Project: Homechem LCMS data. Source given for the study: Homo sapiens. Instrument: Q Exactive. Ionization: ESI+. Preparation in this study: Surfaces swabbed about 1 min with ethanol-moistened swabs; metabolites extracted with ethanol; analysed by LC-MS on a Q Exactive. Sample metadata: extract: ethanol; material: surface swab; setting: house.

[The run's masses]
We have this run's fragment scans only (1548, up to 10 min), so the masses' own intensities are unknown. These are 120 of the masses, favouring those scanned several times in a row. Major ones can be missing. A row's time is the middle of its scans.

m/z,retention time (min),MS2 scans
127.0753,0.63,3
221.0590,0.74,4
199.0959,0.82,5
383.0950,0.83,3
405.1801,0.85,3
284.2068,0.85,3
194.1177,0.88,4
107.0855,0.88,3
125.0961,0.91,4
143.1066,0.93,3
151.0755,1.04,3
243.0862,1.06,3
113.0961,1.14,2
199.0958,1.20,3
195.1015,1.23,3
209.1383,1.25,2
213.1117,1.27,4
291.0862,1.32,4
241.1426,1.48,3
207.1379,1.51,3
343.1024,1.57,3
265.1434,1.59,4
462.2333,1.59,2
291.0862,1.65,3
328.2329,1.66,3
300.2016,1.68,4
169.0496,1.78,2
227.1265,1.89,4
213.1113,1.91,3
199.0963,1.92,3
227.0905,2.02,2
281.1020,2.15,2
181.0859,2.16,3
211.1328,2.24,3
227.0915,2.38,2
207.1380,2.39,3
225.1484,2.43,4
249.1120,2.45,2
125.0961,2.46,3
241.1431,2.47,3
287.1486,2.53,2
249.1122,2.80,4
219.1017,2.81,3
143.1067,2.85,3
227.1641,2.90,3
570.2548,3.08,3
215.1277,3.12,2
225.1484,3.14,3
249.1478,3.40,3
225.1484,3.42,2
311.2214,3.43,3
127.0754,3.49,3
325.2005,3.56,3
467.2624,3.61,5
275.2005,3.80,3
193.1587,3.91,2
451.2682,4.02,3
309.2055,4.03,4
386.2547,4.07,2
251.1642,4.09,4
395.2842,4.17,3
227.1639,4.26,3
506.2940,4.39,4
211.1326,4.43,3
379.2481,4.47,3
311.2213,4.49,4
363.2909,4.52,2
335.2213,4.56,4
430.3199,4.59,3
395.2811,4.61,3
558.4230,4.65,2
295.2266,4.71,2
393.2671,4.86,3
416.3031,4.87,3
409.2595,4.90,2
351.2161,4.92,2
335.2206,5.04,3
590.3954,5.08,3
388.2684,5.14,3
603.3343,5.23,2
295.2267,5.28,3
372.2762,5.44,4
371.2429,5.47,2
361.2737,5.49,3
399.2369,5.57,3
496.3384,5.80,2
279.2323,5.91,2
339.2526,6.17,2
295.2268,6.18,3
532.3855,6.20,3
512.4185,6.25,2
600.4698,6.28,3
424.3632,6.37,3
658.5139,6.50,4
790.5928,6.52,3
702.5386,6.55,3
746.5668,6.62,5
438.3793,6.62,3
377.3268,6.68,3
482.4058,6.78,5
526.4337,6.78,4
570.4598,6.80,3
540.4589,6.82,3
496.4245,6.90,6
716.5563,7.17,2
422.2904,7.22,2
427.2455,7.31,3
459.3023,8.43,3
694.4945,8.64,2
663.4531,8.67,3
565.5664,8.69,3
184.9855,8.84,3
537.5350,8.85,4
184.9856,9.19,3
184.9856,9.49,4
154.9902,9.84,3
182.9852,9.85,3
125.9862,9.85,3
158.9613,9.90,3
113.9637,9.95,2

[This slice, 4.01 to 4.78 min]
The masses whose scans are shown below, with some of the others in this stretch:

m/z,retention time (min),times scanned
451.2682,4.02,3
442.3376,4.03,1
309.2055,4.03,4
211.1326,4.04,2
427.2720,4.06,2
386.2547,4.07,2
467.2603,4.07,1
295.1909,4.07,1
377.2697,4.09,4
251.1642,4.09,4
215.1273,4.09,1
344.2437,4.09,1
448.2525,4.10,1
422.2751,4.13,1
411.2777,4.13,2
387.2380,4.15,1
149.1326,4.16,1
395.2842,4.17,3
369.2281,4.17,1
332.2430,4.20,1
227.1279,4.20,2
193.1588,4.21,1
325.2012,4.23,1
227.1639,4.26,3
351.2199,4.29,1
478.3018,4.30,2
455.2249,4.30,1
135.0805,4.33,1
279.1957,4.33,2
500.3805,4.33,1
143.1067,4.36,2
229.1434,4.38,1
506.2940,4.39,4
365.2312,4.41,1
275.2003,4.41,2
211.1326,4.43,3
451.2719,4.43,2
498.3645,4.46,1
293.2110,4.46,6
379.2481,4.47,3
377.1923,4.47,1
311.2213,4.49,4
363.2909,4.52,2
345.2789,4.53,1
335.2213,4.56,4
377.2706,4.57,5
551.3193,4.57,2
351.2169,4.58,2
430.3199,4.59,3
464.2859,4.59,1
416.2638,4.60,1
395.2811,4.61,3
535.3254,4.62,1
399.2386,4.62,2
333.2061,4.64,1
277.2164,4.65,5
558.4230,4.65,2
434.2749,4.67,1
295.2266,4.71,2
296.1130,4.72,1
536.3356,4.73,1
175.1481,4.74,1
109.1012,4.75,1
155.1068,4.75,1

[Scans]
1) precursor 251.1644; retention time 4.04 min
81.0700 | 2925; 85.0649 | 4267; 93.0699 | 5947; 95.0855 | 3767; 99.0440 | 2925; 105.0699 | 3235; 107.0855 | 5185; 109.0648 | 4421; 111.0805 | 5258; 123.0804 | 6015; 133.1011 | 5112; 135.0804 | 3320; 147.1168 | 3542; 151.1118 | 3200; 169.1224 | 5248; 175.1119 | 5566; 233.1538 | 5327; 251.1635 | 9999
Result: Composition C15H23O3+; not identified further. Estimated probability 1.00.
Annotated peaks: 81.0700 C6H9+ loss of C9H14O3; 85.0649 C5H9O+ loss of C10H14O2; 93.0699 C7H9+ loss of C8H14O3; 95.0855 C7H11+ loss of C8H12O3; 99.0440 C5H7O2+ loss of C10H16O; 105.0699 C8H9+ loss of C7H14O3; 107.0855 C8H11+ loss of C7H12O3; 109.0648 C7H9O+ loss of C8H14O2; 111.0805 C7H11O+ loss of C8H12O2; 123.0804 C8H11O+ loss of C7H12O2; 133.1011 C10H13+ loss of C5H10O3; 147.1168 C11H15+ loss of C4H8O3; 151.1118 C10H15O+ loss of C5H8O2; 169.1224 C10H17O2+ loss of C5H6O; 175.1119 C12H15O+ loss of C3H8O2; 233.1538 C15H21O2+ loss of H2O; 251.1635 C15H23O3+ (precursor)

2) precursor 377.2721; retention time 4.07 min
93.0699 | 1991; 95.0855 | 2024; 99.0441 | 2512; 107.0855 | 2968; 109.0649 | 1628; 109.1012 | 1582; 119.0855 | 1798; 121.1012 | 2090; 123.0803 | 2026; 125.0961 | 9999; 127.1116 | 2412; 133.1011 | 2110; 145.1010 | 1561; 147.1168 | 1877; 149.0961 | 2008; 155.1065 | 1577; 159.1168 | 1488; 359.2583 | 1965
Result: Ion C20H41O4S+; neutral C20H40O4S, RDBE 1; structure open.
Annotated peaks: 93.0699 C7H9+; 95.0855 C7H11+; 99.0441 C5H7O2+; 107.0855 C8H11+; 109.0649 C7H9O+; 109.1012 C8H13+; 119.0855 C9H11+; 123.0803 C8H11O+; 127.1116 C8H15O+; 133.1011 C10H13+; 145.1010 C11H13+; 147.1168 C11H15+; 149.0961 C10H13O+; 155.1065 C9H15O2+; 159.1168 C12H15+

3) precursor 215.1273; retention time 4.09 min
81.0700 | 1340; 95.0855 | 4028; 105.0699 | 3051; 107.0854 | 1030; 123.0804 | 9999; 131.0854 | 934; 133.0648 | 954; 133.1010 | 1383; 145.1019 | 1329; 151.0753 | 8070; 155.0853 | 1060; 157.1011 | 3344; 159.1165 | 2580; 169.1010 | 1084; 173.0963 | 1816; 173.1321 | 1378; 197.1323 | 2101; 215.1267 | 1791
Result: Likely formula C11H18O4 ([M+H]+, ion C11H19O4+). Estimated probability 0.94.
Annotated peaks: 81.0700 C6H9+ loss of C5H10O4; 95.0855 C7H11+ loss of C4H8O4; 105.0699 C8H9+; 107.0854 C8H11+ loss of C3H8O4; 123.0804 C8H11O+ loss of C3H8O3; 131.0854 C10H11+; 133.0648 C9H9O+; 133.1010 C10H13+; 151.0753 C9H11O2+; 215.1267 C11H19O4+ (precursor)

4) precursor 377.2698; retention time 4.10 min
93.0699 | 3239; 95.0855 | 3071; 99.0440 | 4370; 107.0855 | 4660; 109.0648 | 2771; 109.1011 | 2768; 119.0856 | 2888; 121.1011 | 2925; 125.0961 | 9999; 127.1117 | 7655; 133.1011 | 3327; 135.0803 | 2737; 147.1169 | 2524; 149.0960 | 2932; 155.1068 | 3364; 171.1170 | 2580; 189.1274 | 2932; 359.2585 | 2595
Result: Ion formula probably C23H37O4+. Another ion of the same compound would help confirm this. Estimated probability 0.78.
Annotated peaks: 93.0699 C7H9+; 95.0855 C7H11+; 99.0440 C5H7O2+; 107.0855 C8H11+; 109.0648 C7H9O+; 109.1011 C8H13+; 119.0856 C9H11+; 127.1117 C8H15O+; 133.1011 C10H13+; 147.1169 C11H15+; 149.0960 C10H13O+; 155.1068 C9H15O2+; 171.1170 C13H15+; 189.1274 C13H17O+ loss of C10H20O3; 359.2585 C23H35O3+ loss of H2O

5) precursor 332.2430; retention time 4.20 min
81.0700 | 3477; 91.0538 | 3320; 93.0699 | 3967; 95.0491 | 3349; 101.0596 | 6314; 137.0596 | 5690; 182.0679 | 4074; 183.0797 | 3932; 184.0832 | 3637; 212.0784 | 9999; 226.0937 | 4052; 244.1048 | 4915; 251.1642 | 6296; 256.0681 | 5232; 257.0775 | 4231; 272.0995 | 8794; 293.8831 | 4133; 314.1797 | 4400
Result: Ion formula probably C17H34NO5+. A better scan would help confirm this.

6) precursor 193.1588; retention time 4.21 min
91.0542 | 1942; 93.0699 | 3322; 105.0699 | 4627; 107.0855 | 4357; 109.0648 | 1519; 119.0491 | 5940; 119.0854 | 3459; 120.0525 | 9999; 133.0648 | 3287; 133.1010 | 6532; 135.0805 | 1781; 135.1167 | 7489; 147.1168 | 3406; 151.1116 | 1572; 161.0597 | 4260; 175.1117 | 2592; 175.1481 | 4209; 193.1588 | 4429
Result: Likely formula C13H20O ([M+H]+, ion C13H21O+). Estimated probability 0.71.
Chance of each structure for C13H20O [M+H]+: CC(=O)CCC1=C(C)C=CCC1(C)C (0.13); 3-Carene, 10-(acetylmethyl)-, CC(=O)CCC1=CCC2C(C1)C2(C)C (0.03); not listed (0.84)
Annotated peaks: 91.0542 C7H7+ loss of C6H14O; 93.0699 C7H9+ loss of C6H12O; 105.0699 C8H9+ loss of C5H12O; 107.0855 C8H11+ loss of C5H10O; 109.0648 C7H9O+ loss of C6H12; 119.0854 C9H11+ loss of C4H10O; 133.1010 C10H13+ loss of C3H8O; 135.1167 C10H15+ loss of C3H6O; 147.1168 C11H15+ loss of C2H6O; 151.1116 C10H15O+ loss of C3H6; 175.1481 C13H19+ loss of H2O; 193.1588 C13H21O+ (precursor)

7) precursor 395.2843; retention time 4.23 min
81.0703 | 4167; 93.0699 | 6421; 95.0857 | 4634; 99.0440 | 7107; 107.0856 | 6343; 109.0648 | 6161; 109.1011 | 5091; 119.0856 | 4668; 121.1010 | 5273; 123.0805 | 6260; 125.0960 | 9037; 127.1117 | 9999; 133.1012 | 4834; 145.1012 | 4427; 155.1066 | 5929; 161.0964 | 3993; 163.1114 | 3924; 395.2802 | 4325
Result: Small ions: 163.1114 C11H15O+, 155.1066 C9H15O2+, 145.1012 C11H13+, 133.1012 C10H13+, 127.1117 C8H15O+, 123.0805 C8H11O+, 119.0856 C9H11+, 109.1011 C8H13+, 109.0648 C7H9O+, 107.0856 C8H11+, 99.0440 C5H7O2+, 95.0857 C7H11+, 93.0699 C7H9+, 81.0703 C6H9+. Formula: undetermined. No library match.

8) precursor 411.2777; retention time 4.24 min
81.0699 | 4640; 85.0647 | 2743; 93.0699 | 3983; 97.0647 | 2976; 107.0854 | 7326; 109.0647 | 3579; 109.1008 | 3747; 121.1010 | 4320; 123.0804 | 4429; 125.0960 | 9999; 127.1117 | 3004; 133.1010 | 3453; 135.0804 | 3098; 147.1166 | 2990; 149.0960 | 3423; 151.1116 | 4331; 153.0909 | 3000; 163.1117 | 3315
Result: Small ions: 163.1117 C11H15O+, 151.1116 C10H15O+, 149.0960 C10H13O+, 147.1166 C11H15+, 133.1010 C10H13+, 127.1117 C8H15O+, 123.0804 C8H11O+, 109.1008 C8H13+, 109.0647 C7H9O+, 107.0854 C8H11+, 97.0647 C6H9O+, 93.0699 C7H9+, 85.0647 C5H9O+, 81.0699 C6H9+. Candidate ion formulas, none certain: C20H43O6S+ 0.08. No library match.

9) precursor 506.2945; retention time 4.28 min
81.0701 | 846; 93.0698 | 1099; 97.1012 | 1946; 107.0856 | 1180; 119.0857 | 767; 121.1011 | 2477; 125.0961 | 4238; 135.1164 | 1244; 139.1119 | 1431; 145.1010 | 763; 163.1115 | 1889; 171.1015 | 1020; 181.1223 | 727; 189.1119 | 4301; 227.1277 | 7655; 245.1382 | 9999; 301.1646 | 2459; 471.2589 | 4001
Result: Ion formula probably C24H44NO10+. Estimated probability 0.88.
Annotated peaks: 81.0701 C6H9+; 93.0698 C7H9+; 97.1012 C7H13+; 107.0856 C8H11+; 119.0857 C9H11+; 135.1164 C10H15+; 139.1119 C9H15O+; 145.1010 C11H13+; 163.1115 C11H15O+; 171.1015 C9H15O3+; 181.1223 C11H17O2+; 189.1119 C9H17O4+; 227.1277 C12H19O4+; 245.1382 C12H21O5+; 301.1646 C15H25O6+; 471.2589 C24H39O9+ loss of H2O + NH3

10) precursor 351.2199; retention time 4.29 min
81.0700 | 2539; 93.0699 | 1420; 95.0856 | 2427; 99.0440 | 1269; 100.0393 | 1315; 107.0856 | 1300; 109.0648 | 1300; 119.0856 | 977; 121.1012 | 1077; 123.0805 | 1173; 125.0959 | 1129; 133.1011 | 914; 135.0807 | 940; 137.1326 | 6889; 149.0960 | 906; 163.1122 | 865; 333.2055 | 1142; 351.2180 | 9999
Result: Small ions: 163.1122 C11H15O+, 149.0960 C10H13O+, 137.1326 C10H17+, 133.1011 C10H13+, 123.0805 C8H11O+, 119.0856 C9H11+, 109.0648 C7H9O+, 107.0856 C8H11+, 100.0393 C4H6NO2+, 99.0440 C5H7O2+, 95.0856 C7H11+, 93.0699 C7H9+, 81.0700 C6H9+. Candidate ion formulas, none certain: C19H32N2O2P+ 0.16; C20H32ClN2O+ 0.13. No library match.

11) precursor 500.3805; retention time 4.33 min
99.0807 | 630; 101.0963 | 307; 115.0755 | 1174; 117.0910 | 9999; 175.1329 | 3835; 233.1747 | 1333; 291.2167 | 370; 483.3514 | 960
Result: [M+NH4]+ of C24H50O9, probably PPG (8), CC(O)COC(C)COC(C)COC(C)COC(C)COC(C)COC(C)COC(C)CO. Estimated probability 0.77.
Chance of each structure for C24H50O9 [M+NH4]+: PPG (8), CC(O)COC(C)COC(C)COC(C)COC(C)COC(C)COC(C)COC(C)CO (0.77); OCCCOCCCOCCCOCCCOCCCOCCCOCCCOCCCO (0.05); CC(O)COC(C)COC(C)COC(C)COCC(C)OCC(C)OCC(C)OCC(C)O (0.04); not listed (0.14)
Annotated peaks: 99.0807 C6H11O+; 115.0755 C6H11O2+; 117.0910 C6H13O2+; 175.1329 C9H19O3+; 233.1747 C12H25O4+; 483.3514 C24H51O9+ loss of NH3

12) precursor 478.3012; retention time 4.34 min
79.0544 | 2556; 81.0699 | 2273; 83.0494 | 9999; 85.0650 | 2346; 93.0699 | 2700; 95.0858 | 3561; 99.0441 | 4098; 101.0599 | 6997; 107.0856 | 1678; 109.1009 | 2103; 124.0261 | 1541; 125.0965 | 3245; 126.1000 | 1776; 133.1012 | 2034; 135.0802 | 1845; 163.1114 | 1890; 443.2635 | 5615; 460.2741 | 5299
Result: Likely formula C23H40O9 ([M+NH4]+, ion C23H44NO9+). Estimated probability 0.84.
Annotated peaks: 79.0544 C6H7+; 81.0699 C6H9+; 83.0494 C5H7O+; 85.0650 C5H9O+; 93.0699 C7H9+; 95.0858 C7H11+; 99.0441 C5H7O2+; 101.0599 C5H9O2+; 107.0856 C8H11+; 109.1009 C8H13+; 133.1012 C10H13+; 163.1114 C11H15O+; 443.2635 C23H39O8+ loss of H2O + NH3

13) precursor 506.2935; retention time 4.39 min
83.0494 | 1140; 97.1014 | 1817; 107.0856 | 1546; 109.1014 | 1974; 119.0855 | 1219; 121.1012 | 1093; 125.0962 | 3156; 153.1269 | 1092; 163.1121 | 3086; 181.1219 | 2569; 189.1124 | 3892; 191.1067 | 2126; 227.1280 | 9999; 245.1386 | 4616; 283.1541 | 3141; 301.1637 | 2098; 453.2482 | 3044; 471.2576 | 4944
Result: Likely formula C24H40O10 ([M+NH4]+, ion C24H44NO10+). Estimated probability 0.88.
Annotated peaks: 83.0494 C5H7O+; 97.1014 C7H13+; 107.0856 C8H11+; 109.1014 C8H13+; 119.0855 C9H11+; 153.1269 C10H17O+; 163.1121 C11H15O+; 181.1219 C11H17O2+; 189.1124 C9H17O4+; 191.1067 C12H15O2+; 227.1280 C12H19O4+; 245.1386 C12H21O5+; 283.1541 C15H23O5+; 301.1637 C15H25O6+; 453.2482 C24H37O8+ loss of 2 H2O + NH3; 471.2576 C24H39O9+ loss of H2O + NH3

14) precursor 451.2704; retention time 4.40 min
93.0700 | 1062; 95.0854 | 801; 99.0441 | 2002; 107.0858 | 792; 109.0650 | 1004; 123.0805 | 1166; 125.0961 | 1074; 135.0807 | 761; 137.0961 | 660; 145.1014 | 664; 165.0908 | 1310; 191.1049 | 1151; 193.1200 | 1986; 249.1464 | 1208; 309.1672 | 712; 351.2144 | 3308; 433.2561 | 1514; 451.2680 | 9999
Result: Small ions: 145.1014 C11H13+, 137.0961 C9H13O+, 123.0805 C8H11O+, 109.0650 C7H9O+, 107.0858 C8H11+, 99.0441 C5H7O2+, 95.0854 C7H11+, 93.0700 C7H9+. Formula: undetermined. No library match.

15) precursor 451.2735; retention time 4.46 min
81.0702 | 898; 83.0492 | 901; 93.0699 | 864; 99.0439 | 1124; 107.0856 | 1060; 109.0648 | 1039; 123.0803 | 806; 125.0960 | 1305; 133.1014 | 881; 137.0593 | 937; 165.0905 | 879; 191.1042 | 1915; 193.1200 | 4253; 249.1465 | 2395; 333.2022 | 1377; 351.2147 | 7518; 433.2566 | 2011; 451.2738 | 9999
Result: Small ions: 133.1014 C10H13+, 123.0803 C8H11O+, 109.0648 C7H9O+, 107.0856 C8H11+, 99.0439 C5H7O2+, 93.0699 C7H9+, 83.0492 C5H7O+, 81.0702 C6H9+. Formula: undetermined. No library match.

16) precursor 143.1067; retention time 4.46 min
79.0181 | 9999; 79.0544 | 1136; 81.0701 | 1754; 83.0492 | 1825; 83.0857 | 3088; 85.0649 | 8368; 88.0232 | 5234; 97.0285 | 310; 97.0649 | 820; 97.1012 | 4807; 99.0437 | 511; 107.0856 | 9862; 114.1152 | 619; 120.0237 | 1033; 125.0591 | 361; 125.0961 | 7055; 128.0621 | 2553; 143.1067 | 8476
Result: Likely formula C8H14O2 ([M+H]+, ion C8H15O2+). Estimated probability 0.90.
Chance of each structure for C8H14O2 [M+H]+: octane-2,7-dione, CC(=O)CCCCC(C)=O (0.08); 3-methylheptane-2,6-dione, CC(=O)CCC(C)C(C)=O (0.04); 2-methyl-6-oxoheptanal, CC(=O)CCCC(C)C=O (0.03); not listed (0.85)
Annotated peaks: 79.0544 C6H7+; 81.0701 C6H9+ loss of C2H6O2; 83.0492 C5H7O+ loss of C3H8O; 83.0857 C6H11+ loss of C2H4O2; 85.0649 C5H9O+ loss of C3H6O; 97.0649 C6H9O+ loss of C2H6O; 97.1012 C7H13+ loss of CH2O2; 99.0437 C5H7O2+ loss of C3H8; 107.0856 C8H11+ loss of 2 H2O; 143.1067 C8H15O2+ (precursor)

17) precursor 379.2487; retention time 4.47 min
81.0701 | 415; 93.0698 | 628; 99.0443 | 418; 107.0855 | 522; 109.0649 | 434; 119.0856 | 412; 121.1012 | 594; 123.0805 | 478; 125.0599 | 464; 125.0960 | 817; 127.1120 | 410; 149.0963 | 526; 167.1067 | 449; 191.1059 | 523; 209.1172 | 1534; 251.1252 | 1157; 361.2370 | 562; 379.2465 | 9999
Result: Likely formula C22H34O5 ([M+H]+, ion C22H35O5+). Estimated probability 0.82.
Annotated peaks: 81.0701 C6H9+; 93.0698 C7H9+; 99.0443 C5H7O2+; 107.0855 C8H11+; 109.0649 C7H9O+; 119.0856 C9H11+; 123.0805 C8H11O+; 125.0599 C7H9O2+; 127.1120 C8H15O+; 149.0963 C10H13O+; 167.1067 C10H15O2+; 191.1059 C12H15O2+ loss of C10H20O3; 209.1172 C12H17O3+ loss of C10H18O2; 361.2370 C22H33O4+ loss of H2O; 379.2465 C22H35O5+ (precursor)

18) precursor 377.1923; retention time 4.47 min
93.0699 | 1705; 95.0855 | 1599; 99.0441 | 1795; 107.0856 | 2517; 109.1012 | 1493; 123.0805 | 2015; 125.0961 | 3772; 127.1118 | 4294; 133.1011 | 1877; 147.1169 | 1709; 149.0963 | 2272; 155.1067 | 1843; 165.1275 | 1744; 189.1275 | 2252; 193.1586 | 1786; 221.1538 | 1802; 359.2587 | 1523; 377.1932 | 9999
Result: Small ions: 165.1275 C11H17O+, 155.1067 C9H15O2+, 149.0963 C10H13O+, 147.1169 C11H15+, 133.1011 C10H13+, 127.1118 C8H15O+, 123.0805 C8H11O+, 109.1012 C8H13+, 107.0856 C8H11+, 99.0441 C5H7O2+, 95.0855 C7H11+, 93.0699 C7H9+. Candidate ion formulas, none certain: C16H29N2O8+ 0.30; C17H33N2O3S2+ 0.16. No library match.

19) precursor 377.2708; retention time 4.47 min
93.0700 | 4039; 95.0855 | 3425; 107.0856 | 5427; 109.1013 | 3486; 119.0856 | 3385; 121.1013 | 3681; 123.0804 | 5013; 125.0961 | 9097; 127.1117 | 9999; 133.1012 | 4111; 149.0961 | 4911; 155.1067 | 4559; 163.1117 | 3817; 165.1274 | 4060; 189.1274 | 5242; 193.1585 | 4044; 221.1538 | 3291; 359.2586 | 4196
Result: Small ions: 165.1274 C11H17O+, 163.1117 C11H15O+, 155.1067 C9H15O2+, 149.0961 C10H13O+, 133.1012 C10H13+, 127.1117 C8H15O+, 123.0804 C8H11O+, 119.0856 C9H11+, 109.1013 C8H13+, 107.0856 C8H11+, 95.0855 C7H11+, 93.0700 C7H9+. Candidate ion formulas, none certain: C20H41O4S+ 0.13. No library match.

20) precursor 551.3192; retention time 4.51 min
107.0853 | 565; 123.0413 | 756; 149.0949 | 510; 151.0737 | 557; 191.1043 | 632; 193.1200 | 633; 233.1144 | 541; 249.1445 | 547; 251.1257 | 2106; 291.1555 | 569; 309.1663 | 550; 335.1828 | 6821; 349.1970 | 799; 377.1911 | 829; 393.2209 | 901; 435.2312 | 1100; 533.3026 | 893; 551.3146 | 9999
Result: Small ions: 107.0853 C8H11+. Formula: undetermined. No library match.

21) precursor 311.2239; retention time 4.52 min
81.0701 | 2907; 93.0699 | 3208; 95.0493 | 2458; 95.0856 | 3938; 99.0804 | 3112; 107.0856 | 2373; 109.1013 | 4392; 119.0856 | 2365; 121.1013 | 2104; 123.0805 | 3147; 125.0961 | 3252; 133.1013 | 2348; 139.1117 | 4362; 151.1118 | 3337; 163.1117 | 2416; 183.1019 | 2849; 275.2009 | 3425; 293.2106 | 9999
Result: Ion formula probably C18H31O4+. Estimated probability 0.80.
Annotated peaks: 81.0701 C6H9+; 93.0699 C7H9+; 95.0493 C6H7O+; 95.0856 C7H11+; 99.0804 C6H11O+; 107.0856 C8H11+; 109.1013 C8H13+; 119.0856 C9H11+ loss of C9H20O4; 123.0805 C8H11O+ loss of C10H20O3; 133.1013 C10H13+ loss of C8H18O4; 139.1117 C9H15O+ loss of C9H16O3; 151.1118 C10H15O+ loss of C8H16O3; 163.1117 C11H15O+ loss of C7H16O3; 183.1019 C10H15O3+ loss of C8H16O; 275.2009 C18H27O2+ loss of 2 H2O; 293.2106 C18H29O3+ loss of H2O

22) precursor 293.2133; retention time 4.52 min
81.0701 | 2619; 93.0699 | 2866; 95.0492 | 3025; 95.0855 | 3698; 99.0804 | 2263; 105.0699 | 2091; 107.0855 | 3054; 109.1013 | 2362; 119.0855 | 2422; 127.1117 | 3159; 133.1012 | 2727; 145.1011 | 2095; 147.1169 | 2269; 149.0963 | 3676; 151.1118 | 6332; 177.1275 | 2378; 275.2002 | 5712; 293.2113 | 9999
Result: Ion formula probably C18H29O3+. Estimated probability 0.80.
Annotated peaks: 81.0701 C6H9+; 93.0699 C7H9+; 95.0492 C6H7O+ loss of C12H22O2; 95.0855 C7H11+ loss of C11H18O3; 99.0804 C6H11O+ loss of C12H18O2; 105.0699 C8H9+ loss of C10H20O3; 107.0855 C8H11+ loss of C10H18O3; 109.1013 C8H13+ loss of C10H16O3; 119.0855 C9H11+ loss of C9H18O3; 127.1117 C8H15O+ loss of C10H14O2; 133.1012 C10H13+ loss of C8H16O3; 145.1011 C11H13+ loss of C7H16O3; 147.1169 C11H15+ loss of C7H14O3; 149.0963 C10H13O+ loss of C8H16O2; 151.1118 C10H15O+ loss of C8H14O2; 177.1275 C12H17O+ loss of C6H12O2; 275.2002 C18H27O2+ loss of H2O; 293.2113 C18H29O3+ (precursor)

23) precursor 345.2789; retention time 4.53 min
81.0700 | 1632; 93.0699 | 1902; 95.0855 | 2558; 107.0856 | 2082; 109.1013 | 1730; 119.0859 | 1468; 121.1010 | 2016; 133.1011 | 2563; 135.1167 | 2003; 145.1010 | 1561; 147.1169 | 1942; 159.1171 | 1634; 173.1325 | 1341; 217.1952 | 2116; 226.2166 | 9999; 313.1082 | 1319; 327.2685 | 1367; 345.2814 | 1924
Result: Composition C23H37O2+; not identified further. Estimated probability 0.94.
Annotated peaks: 81.0700 C6H9+; 93.0699 C7H9+; 95.0855 C7H11+; 107.0856 C8H11+; 109.1013 C8H13+; 119.0859 C9H11+; 133.1011 C10H13+; 135.1167 C10H15+; 145.1010 C11H13+; 147.1169 C11H15+ loss of C12H22O2; 159.1171 C12H15+ loss of C11H22O2; 173.1325 C13H17+ loss of C10H20O2; 217.1952 C16H25+ loss of C7H12O2; 327.2685 C23H35O+ loss of H2O; 345.2814 C23H37O2+ (precursor)

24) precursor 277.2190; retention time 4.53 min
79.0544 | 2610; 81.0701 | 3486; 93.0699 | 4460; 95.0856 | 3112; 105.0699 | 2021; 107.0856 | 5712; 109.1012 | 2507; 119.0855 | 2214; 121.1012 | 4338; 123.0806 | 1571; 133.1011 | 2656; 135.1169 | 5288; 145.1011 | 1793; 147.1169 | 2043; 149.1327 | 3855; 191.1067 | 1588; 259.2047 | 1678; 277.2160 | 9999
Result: Ion formula probably C18H29O2+. Estimated probability 0.80.
Annotated peaks: 79.0544 C6H7+ loss of C12H22O2; 81.0701 C6H9+ loss of C12H20O2; 93.0699 C7H9+ loss of C11H20O2; 95.0856 C7H11+ loss of C11H18O2; 105.0699 C8H9+ loss of C10H20O2; 107.0856 C8H11+ loss of C10H18O2; 109.1012 C8H13+ loss of C10H16O2; 119.0855 C9H11+ loss of C9H18O2; 123.0806 C8H11O+ loss of C10H18O; 133.1011 C10H13+ loss of C8H16O2; 135.1169 C10H15+ loss of C8H14O2; 145.1011 C11H13+ loss of C7H16O2; 147.1169 C11H15+ loss of C7H14O2; 149.1327 C11H17+ loss of C7H12O2; 191.1067 C12H15O2+ loss of C6H14; 259.2047 C18H27O+ loss of H2O; 277.2160 C18H29O2+ (precursor)

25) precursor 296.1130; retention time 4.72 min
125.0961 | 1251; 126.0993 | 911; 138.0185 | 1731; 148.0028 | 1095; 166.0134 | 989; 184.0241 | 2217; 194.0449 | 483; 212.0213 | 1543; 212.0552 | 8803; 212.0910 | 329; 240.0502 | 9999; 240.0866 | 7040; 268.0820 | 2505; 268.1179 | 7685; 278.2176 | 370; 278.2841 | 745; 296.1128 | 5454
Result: [M+H]+ of C14H17NO6; a weak lead is triethyl pyridine-2,4,6-tricarboxylate, CCOC(=O)c1cc(C(=O)OCC)nc(C(=O)OCC)c1 or something close to it. Estimated probability 0.50.
Chance of each structure for C14H17NO6 [M+H]+: triethyl pyridine-2,4,6-tricarboxylate, CCOC(=O)c1cc(C(=O)OCC)nc(C(=O)OCC)c1 (0.39); not listed (0.61)
Annotated peaks: 138.0185 C6H4NO3+ loss of C8H14O3; 166.0134 C7H4NO4+ loss of C7H14O2; 184.0241 C7H6NO5+ loss of C7H12O; 194.0449 C9H8NO4+ loss of C5H10O2; 212.0552 C9H10NO5+ loss of C5H8O; 240.0502 C10H10NO6+ loss of C4H8; 240.0866 C11H14NO5+ loss of C3H4O; 268.0820 C12H14NO6+ loss of C2H4; 268.1179 C13H18NO5+ loss of CO; 296.1128 C14H18NO6+ (precursor)

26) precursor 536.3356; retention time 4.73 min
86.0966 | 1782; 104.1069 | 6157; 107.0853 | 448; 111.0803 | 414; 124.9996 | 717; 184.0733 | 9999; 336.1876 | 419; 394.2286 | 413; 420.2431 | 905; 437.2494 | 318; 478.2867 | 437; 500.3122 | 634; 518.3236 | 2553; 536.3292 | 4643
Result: Tentatively the lipid LPC 18:2;O (C26H50NO8P, [M+H]+). Estimated probability 0.77.
Annotated peaks: 86.0966 C5H12N+; 104.1069 C5H14NO+; 107.0853 C8H11+; 111.0803 C7H11O+; 124.9996 C2H6O4P+; 184.0733 C5H15NO4P+; 500.3122 C26H47NO6P+ loss of 2 H2O; 518.3236 C26H49NO7P+ loss of H2O; 536.3292 C26H51NO8P+ (precursor)

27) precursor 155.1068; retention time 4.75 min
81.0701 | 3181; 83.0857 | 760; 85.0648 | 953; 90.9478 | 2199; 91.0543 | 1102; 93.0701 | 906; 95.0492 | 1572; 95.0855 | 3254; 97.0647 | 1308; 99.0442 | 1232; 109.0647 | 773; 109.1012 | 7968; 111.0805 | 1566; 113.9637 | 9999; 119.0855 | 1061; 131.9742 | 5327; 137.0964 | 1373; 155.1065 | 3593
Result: Likely formula C9H14O2 ([M+H]+, ion C9H15O2+). Estimated probability 0.85.
Chance of each structure for C9H14O2 [M+H]+: 4-Oxo-2-nonenal, CCCCCC(=O)C=CC=O (0.06); 5-pentyl-3H-furan-2-one, CCCCCC1=CCC(=O)O1 (0.06); 2-propan-2-ylcyclohexane-1,4-dione, CC(C)C1CC(=O)CCC1=O (0.03); not listed (0.85)
Annotated peaks: 81.0701 C6H9+ loss of C3H6O2; 83.0857 C6H11+ loss of C3H4O2; 85.0648 C5H9O+ loss of C4H6O; 91.0543 C7H7+; 93.0701 C7H9+ loss of C2H6O2; 95.0492 C6H7O+ loss of C3H8O; 95.0855 C7H11+ loss of C2H4O2; 97.0647 C6H9O+ loss of C3H6O; 99.0442 C5H7O2+ loss of C4H8; 109.0647 C7H9O+ loss of C2H6O; 109.1012 C8H13+ loss of CH2O2; 111.0805 C7H11O+ loss of C2H4O; 119.0855 C9H11+ loss of 2 H2O; 137.0964 C9H13O+ loss of H2O; 155.1065 C9H15O2+ (precursor)

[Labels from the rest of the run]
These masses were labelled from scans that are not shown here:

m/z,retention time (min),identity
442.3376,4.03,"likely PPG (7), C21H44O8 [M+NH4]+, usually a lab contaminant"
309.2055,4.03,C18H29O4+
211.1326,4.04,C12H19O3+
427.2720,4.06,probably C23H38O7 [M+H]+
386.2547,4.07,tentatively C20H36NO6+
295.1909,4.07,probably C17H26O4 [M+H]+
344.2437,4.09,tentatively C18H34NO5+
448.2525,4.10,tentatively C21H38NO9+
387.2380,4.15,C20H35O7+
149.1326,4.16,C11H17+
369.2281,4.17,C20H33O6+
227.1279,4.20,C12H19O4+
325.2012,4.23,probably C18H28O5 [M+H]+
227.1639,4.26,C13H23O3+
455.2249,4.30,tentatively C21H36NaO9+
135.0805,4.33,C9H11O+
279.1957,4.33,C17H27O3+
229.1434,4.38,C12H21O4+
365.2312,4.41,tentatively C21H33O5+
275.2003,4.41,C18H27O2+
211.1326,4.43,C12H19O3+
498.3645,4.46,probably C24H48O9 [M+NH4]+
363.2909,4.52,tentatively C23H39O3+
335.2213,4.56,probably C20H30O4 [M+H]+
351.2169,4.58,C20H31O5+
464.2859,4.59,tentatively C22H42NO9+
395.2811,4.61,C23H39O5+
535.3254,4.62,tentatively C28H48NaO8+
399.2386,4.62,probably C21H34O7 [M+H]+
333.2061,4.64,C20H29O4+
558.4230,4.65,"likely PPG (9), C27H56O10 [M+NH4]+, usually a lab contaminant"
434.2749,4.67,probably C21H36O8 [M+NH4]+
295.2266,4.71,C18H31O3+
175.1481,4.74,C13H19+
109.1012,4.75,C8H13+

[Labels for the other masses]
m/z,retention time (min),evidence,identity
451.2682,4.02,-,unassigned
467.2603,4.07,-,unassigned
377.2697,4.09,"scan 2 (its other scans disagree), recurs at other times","C20H41O4S+ (perhaps background, or a peak's tail)"
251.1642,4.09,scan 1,C15H23O3+
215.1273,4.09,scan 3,probably C11H18O4 [M+H]+
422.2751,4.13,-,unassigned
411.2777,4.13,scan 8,unassigned
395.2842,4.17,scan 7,unassigned
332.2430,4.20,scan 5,tentatively C17H34NO5+
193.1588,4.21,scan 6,probably C13H20O [M+H]+
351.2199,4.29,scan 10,unassigned
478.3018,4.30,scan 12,probably C23H40O9 [M+NH4]+
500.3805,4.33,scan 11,"likely PPG (8), C24H50O9 [M+NH4]+, usually a lab contaminant"
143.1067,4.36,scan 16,probably C8H14O2 [M+H]+
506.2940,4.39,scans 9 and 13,probably C24H40O10 [M+NH4]+
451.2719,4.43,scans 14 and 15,unassigned
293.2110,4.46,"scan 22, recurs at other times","tentatively C18H29O3+ (perhaps background, or a peak's tail)"
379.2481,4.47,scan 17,probably C22H34O5 [M+H]+
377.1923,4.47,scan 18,unassigned
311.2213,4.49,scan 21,tentatively C18H31O4+
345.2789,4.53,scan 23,C23H37O2+
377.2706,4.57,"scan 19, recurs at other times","unassigned (perhaps background, or a peak's tail)"
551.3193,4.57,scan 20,unassigned
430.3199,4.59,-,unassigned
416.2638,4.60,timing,probably [M+NH4]+ of the molecule that gives 399.2386 (C21H34O7)
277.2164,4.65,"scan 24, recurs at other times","tentatively C18H29O2+ (perhaps background, or a peak's tail)"
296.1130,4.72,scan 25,"tentatively triethyl pyridine-2,4,6-tricarboxylate or an isomer, C14H17NO6 [M+H]+"
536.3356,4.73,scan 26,"tentatively LPC 18:2;O, C26H50NO8P [M+H]+"
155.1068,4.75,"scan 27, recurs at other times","probably C9H14O2 [M+H]+ (perhaps background, or a peak's tail)"

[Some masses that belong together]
- At 4.62 min, 2 masses probably come from one molecule, C21H34O7: 399.2386 [M+H]+ and 416.2638 [M+NH4]+.